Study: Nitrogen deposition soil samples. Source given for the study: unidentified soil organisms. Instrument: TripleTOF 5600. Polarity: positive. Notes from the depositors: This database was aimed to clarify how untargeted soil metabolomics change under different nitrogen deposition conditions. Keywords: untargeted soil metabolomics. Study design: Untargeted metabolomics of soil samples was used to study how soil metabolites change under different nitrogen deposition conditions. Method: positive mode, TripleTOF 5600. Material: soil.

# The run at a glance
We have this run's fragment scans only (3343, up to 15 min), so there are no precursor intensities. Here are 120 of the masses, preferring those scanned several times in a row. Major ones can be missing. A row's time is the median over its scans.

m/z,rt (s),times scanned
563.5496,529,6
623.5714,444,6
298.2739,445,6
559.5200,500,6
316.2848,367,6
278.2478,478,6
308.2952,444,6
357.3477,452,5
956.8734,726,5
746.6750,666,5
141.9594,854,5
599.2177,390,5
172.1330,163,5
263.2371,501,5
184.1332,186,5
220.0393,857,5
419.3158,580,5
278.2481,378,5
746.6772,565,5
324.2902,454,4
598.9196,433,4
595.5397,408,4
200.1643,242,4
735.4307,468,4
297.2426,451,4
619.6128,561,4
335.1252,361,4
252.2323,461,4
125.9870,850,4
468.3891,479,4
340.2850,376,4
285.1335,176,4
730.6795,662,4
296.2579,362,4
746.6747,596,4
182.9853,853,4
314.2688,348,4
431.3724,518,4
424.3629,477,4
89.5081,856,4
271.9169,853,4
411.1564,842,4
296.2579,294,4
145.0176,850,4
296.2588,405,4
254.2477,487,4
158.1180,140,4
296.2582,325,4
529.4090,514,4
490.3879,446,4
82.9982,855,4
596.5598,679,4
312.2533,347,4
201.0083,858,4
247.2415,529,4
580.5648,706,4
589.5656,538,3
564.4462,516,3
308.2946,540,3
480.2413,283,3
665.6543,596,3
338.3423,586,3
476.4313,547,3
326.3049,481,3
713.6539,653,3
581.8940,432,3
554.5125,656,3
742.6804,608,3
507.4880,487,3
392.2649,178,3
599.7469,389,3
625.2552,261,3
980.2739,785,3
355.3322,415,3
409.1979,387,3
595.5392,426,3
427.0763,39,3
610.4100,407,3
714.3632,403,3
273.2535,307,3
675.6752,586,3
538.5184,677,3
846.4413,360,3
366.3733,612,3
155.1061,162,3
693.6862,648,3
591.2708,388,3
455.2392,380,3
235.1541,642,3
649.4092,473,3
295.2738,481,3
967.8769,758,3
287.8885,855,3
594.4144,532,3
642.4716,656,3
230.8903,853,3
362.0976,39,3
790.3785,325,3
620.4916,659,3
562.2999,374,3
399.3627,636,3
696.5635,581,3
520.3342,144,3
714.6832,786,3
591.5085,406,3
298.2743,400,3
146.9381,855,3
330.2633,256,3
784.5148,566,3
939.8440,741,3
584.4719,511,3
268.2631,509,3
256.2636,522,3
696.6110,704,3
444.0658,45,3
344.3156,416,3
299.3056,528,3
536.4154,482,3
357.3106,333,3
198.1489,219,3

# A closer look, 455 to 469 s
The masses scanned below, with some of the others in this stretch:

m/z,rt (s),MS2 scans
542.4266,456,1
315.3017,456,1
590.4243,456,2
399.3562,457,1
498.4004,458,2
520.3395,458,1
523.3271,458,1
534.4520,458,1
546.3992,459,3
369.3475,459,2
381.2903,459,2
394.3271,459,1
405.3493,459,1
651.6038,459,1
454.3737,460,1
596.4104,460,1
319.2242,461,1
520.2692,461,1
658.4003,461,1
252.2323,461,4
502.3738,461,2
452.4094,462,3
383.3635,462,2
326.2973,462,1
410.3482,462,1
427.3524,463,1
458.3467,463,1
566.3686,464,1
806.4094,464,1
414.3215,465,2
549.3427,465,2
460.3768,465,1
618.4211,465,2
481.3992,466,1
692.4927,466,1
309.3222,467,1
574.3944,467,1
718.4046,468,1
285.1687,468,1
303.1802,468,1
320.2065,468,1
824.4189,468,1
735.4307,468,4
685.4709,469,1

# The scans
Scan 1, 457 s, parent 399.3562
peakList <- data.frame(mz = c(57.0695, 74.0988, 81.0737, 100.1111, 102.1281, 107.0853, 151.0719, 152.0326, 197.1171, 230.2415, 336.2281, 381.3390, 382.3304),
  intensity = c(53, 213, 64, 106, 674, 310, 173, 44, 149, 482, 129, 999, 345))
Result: Ion formula probably C23H47N2O3+. This scan alone may not settle the call.

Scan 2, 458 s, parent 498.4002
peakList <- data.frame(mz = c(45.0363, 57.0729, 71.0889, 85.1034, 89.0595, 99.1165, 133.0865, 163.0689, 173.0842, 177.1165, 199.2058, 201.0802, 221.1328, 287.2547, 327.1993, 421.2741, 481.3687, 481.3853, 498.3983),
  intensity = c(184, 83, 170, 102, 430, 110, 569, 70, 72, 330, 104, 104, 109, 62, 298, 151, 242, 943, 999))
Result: Ion formula C25H56NO8+; adduct and structure open. This scan alone may not settle the call.

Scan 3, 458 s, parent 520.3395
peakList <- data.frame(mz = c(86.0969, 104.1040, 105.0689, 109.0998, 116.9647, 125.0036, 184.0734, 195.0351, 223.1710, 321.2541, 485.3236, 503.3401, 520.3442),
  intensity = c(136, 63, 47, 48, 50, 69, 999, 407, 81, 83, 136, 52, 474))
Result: Probably LPC 18:2, C26H50NO7P, as [M+H]+. Confidence 0.75.
Peaks:
  m/z 86.0969 C5H12N+
  m/z 184.0734 C5H15NO4P+
  m/z 223.1710 C14H23O2+
  m/z 321.2541 C17H38O3P+
  m/z 485.3236 C26H48NO5P+•
  m/z 520.3442 precursor

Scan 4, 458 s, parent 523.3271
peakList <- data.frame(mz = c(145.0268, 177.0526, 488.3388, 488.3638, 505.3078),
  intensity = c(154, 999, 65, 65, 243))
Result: Ion formula C29H47O8+; adduct and structure open. This scan alone may not settle the call. Some main peaks are unassigned, so the spectrum may be mixed.

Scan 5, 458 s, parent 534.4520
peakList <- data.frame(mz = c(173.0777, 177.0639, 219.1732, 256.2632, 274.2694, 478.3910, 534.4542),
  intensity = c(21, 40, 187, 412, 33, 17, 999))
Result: Ion formula probably C33H60NO4+. Confidence 0.52.
Ranked candidates for C33H59NO4 [M+H]+:
  CCCCCCCCCCCCN(CCO)CCOC(=O)CCc1cc(C(C)(C)C)c(O)c(C(C)(C)C)c1 (in silico) (0.13)
  something else (0.87)
Peaks:
  m/z 219.1732 C15H23O+
  m/z 256.2632 C16H34NO+
  m/z 478.3910 C29H52NO4+ (C4H8 lost)
  m/z 534.4542 precursor

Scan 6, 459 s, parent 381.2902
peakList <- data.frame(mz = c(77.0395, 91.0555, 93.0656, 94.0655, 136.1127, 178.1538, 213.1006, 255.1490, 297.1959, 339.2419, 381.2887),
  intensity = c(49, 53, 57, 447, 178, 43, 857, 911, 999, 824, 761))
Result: [M+H]+ of C25H36N2O; a weak lead is 1,3-bis[2,6-di(propan-2-yl)phenyl]urea, CC(C)c1cccc(C(C)C)c1NC(=O)Nc1c(C(C)C)cccc1C(C)C or something close to it. Confidence 0.52. Likely class: Benzene and substituted derivatives.
Ranked candidates for C25H36N2O [M+H]+:
  1,3-bis[2,6-di(propan-2-yl)phenyl]urea, CC(C)c1cccc(C(C)C)c1NC(=O)Nc1c(C(C)C)cccc1C(C)C (0.37)
  something else (0.63)
Peaks:
  m/z 77.0395 C6H5+
  m/z 94.0655 C6H8N+
  m/z 136.1127 C9H14N+
  m/z 255.1490 C16H19N2O+
  m/z 297.1959 C19H25N2O+ (C6H12 lost)
  m/z 339.2419 C22H31N2O+ (C3H6 lost)
  m/z 381.2887 precursor

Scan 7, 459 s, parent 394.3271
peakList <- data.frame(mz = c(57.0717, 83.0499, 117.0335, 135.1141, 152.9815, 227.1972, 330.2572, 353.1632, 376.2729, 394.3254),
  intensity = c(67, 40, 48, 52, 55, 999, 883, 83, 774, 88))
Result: Ion formula probably C22H45NNaO3+. Another ion of the same compound would help confirm this. Some main peaks are unassigned, so the spectrum may be mixed.

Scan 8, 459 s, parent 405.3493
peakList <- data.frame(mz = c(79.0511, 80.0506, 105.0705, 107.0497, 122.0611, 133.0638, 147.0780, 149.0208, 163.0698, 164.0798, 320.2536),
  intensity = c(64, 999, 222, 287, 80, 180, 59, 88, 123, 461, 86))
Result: Ion formula probably C25H45N2O2+. This scan alone may not settle the call. Confidence 0.77.
Peaks:
  m/z 80.0506 C5H6N+
  m/z 105.0705 C8H9+
  m/z 107.0497 C7H7O+
  m/z 122.0611 C7H8NO+

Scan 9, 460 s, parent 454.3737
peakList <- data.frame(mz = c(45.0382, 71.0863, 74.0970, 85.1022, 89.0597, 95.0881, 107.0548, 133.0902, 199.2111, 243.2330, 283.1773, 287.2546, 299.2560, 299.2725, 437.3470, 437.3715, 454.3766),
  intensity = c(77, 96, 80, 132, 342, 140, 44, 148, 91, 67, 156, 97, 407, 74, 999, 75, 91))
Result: Likely formula C23H48O7 ([M+NH4]+, ion C23H52NO7+). Confidence 0.95. Likely class: Organooxygen compounds.
Ranked candidates for C23H48O7 [M+NH4]+:
  CCCCCCCCCCCOCCOCCOCCOCCOCCOCCO (0.23)
  something else (0.77)
Peaks:
  m/z 71.0863 C5H11+
  m/z 85.1022 C6H13+
  m/z 89.0597 C4H9O2+
  m/z 243.2330 C15H31O2+
  m/z 283.1773 C12H27O7+
  m/z 437.3470 C23H49O7+ (NH3 lost)
  m/z 454.3766 precursor

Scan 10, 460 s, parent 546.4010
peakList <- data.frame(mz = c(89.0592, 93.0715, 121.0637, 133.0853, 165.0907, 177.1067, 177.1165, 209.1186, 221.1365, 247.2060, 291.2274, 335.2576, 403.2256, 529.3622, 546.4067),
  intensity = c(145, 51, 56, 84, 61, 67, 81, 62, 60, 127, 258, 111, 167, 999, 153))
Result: Ion formula C29H56NO8+; adduct and structure open. This scan alone may not settle the call.

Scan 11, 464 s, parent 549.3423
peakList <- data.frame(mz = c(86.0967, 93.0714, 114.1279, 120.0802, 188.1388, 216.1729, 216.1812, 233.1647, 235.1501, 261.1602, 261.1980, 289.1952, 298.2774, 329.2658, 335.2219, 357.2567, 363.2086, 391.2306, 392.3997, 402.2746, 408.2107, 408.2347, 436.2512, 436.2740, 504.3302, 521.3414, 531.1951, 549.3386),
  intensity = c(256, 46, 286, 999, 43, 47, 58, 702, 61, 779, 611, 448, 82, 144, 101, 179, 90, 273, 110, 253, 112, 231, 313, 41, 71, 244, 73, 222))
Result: Likely formula C32H44N4O4 ([M+H]+, ion C32H45N4O4+). Confidence 0.91.
Peaks:
  m/z 86.0967 C5H12N+
  m/z 114.1279 C7H16N+
  m/z 120.0802 C8H10N+
  m/z 188.1388 C8H18N3O2+
  m/z 233.1647 C14H21N2O+
  m/z 261.1602 C15H21N2O2+
  m/z 261.1980 C16H25N2O+
  m/z 289.1952 C22H25+
  m/z 357.2567 C27H33+
  m/z 363.2086 C23H27N2O2+
  m/z 391.2306 C29H29N+•
  m/z 402.2746 C23H36N3O3+
  m/z 408.2107 C29H28O2+•
  m/z 408.2347 C29H30NO+
  m/z 436.2740 C30H34N3+
  m/z 549.3386 precursor

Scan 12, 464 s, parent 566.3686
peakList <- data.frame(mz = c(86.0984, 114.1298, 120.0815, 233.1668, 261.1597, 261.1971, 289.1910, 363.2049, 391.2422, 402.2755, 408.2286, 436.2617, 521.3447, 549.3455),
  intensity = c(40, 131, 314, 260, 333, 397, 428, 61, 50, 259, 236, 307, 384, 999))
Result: Appears at about the same time as scan 11, and together they fit one molecule, C32H44N4O4, as [M+H]+ there and [M+NH4]+ here. That would make the ion C32H48N5O4+.
Peaks:
  m/z 120.0815 C8H10N+
  m/z 261.1597 C15H21N2O2+
  m/z 261.1971 C16H25N2O+
  m/z 289.1910 C17H25N2O2+
  m/z 402.2755 C23H36N3O3+
  m/z 408.2286 C24H30N3O3+
  m/z 549.3455 C32H45N4O4+ (NH3 lost)

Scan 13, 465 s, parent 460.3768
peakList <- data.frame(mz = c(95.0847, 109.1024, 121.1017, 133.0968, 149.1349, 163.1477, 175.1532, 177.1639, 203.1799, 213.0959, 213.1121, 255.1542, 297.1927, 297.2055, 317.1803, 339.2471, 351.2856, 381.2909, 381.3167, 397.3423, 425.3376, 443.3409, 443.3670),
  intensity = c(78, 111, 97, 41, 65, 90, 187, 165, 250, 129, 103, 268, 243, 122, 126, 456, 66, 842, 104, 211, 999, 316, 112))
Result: Low-mass fragments fit 163.1477 C12H19+, 121.1017 C9H13+. No formula scored well. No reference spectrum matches.

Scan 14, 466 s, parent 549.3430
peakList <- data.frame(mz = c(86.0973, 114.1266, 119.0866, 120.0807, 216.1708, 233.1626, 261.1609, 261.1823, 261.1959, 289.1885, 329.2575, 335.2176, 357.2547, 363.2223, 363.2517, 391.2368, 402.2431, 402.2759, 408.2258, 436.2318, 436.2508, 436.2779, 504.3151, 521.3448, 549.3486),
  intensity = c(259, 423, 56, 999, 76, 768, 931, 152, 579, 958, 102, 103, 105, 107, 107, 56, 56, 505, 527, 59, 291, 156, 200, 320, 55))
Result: Likely formula C32H44N4O4 ([M+H]+, ion C32H45N4O4+). Confidence 0.93.
Peaks:
  m/z 86.0973 C5H12N+
  m/z 119.0866 C9H11+
  m/z 120.0807 C8H10N+
  m/z 216.1708 C10H22N3O2+
  m/z 261.1609 C15H21N2O2+
  m/z 261.1823 C12H25N2O4+
  m/z 261.1959 C16H25N2O+
  m/z 289.1885 C12H25N4O4+
  m/z 329.2575 C21H33N2O+
  m/z 357.2547 C22H33N2O2+
  m/z 402.2431 C27H32NO2+
  m/z 402.2759 C23H36N3O3+
  m/z 408.2258 C24H30N3O3+
  m/z 436.2779 C30H34N3+
  m/z 549.3486 precursor

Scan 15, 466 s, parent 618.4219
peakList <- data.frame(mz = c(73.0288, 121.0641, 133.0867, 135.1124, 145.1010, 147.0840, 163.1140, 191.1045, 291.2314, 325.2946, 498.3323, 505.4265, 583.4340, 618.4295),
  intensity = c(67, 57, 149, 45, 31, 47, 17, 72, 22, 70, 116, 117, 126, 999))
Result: Low-mass fragments fit 145.1010 C11H13+, 135.1124 C5H15N2O2+, 133.0867 C6H13O3+, 73.0288 C3H5O2+. Possible markers: 133.0867 (polyethylene glycol unit). No formula scored well. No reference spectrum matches.

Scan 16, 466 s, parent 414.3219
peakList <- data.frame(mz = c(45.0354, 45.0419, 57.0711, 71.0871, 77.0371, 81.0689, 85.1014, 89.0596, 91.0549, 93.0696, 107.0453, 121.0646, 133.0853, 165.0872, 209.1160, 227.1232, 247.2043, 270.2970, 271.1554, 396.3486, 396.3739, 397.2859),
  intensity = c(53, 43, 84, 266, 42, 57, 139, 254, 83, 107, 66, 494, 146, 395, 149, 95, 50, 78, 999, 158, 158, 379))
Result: Likely formula C23H40O5 ([M+NH4]+, ion C23H44NO5+). Confidence 0.98.
Ranked candidates for C23H40O5 [M+NH4]+:
  CCCCCCC(C)(C)c1ccc(OCCOCCOCCOCCO)cc1 (0.34)
  nonoxynol 4, CCCCCCCCCc1ccc(OCCOCCOCCOCCO)cc1 (0.06)
  something else (0.60)
Peaks:
  m/z 81.0689 C6H9+
  m/z 85.1014 C6H13+
  m/z 91.0549 C7H7+
  m/z 93.0696 C7H9+
  m/z 121.0646 C8H9O+
  m/z 209.1160 C12H17O3+
  m/z 271.1554 C14H23O5+

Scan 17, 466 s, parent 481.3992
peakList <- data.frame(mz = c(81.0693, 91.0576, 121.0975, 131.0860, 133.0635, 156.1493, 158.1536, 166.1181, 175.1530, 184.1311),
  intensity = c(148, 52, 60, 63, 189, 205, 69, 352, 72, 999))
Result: Low-mass fragments fit 156.1493 C8H18N3+, 131.0860 C10H11+, 81.0693 C6H9+. No formula scored well. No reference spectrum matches.

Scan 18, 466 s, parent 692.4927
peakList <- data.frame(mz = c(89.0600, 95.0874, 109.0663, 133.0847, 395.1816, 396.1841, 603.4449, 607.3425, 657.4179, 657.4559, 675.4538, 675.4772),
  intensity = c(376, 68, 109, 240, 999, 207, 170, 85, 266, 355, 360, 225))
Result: Precursor loses H2O + NH3 to 657.4559. Low-mass fragments fit 89.0600 C4H9O2+. Possible markers: 89.0600 (polyethylene glycol unit). No formula scored well. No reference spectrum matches.

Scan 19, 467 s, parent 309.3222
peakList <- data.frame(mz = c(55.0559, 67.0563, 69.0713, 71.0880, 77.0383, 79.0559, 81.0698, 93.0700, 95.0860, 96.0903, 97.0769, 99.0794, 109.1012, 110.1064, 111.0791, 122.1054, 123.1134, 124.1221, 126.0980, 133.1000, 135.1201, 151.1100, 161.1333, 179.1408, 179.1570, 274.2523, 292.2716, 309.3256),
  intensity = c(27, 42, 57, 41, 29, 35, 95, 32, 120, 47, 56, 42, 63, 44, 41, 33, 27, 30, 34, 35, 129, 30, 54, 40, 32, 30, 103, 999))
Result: Low-mass fragments fit 109.1012 C8H13+, 97.0769 C5H9N2+, 95.0860 C7H11+, 93.0700 C7H9+, 81.0698 C6H9+, 77.0383 C6H5+. No formula scored well. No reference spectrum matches.

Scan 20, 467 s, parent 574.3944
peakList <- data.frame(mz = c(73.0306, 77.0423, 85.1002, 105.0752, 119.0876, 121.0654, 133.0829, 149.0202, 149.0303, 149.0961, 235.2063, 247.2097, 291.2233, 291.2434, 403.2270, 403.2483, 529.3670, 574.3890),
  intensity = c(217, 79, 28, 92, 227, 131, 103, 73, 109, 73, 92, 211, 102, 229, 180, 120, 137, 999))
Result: Low-mass fragments fit 121.0654 C8H9O+, 85.1002 C6H13+. No formula scored well. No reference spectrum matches.

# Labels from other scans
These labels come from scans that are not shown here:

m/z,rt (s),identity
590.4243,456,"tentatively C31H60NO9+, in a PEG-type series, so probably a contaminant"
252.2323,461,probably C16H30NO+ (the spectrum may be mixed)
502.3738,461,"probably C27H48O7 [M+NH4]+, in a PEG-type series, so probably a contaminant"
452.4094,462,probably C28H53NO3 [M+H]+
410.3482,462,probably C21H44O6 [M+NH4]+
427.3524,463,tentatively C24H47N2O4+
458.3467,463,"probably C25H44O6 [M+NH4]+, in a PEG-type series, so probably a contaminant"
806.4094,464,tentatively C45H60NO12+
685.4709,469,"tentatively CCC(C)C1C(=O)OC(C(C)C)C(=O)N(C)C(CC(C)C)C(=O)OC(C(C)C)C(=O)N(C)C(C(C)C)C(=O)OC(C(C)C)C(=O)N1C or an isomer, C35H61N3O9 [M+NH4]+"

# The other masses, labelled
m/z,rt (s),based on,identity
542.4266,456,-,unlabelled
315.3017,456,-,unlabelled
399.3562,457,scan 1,tentatively C23H47N2O3+
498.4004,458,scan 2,probably C25H56NO8+
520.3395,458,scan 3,"likely LPC 18:2, C26H50NO7P [M+H]+"
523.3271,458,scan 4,probably C29H47O8+ (the spectrum may be mixed)
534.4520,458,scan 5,tentatively C33H60NO4+
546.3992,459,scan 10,"probably C29H56NO8+, in a PEG-type series, so probably a contaminant"
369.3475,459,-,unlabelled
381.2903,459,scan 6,"tentatively 1,3-bis[2,6-di(propan-2-yl)phenyl]urea or an isomer, C25H36N2O [M+H]+, usually a lab contaminant"
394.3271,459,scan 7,tentatively C22H45NNaO3+ (the spectrum may be mixed)
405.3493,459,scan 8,tentatively C25H45N2O2+
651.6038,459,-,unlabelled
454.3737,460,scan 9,probably C23H48O7 [M+NH4]+
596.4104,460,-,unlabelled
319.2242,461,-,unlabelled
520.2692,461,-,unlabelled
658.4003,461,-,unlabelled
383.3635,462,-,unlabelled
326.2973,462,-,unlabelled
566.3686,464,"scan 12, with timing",probably [M+NH4]+ of the molecule that gives 549.3427 (C32H44N4O4)
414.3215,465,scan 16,"probably C23H40O5 [M+NH4]+, in a PEG-type series, so probably a contaminant"
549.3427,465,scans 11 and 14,probably C32H44N4O4 [M+H]+
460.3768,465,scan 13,unlabelled
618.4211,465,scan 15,unlabelled
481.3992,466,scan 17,unlabelled
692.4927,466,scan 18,unlabelled
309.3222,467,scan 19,unlabelled
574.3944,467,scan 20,unlabelled
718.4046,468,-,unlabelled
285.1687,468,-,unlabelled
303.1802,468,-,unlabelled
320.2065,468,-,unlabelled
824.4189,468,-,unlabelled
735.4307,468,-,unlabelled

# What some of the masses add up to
- At 465 s, 2 masses probably come from one molecule, C32H44N4O4: 549.3427 [M+H]+ and 566.3686 [M+NH4]+.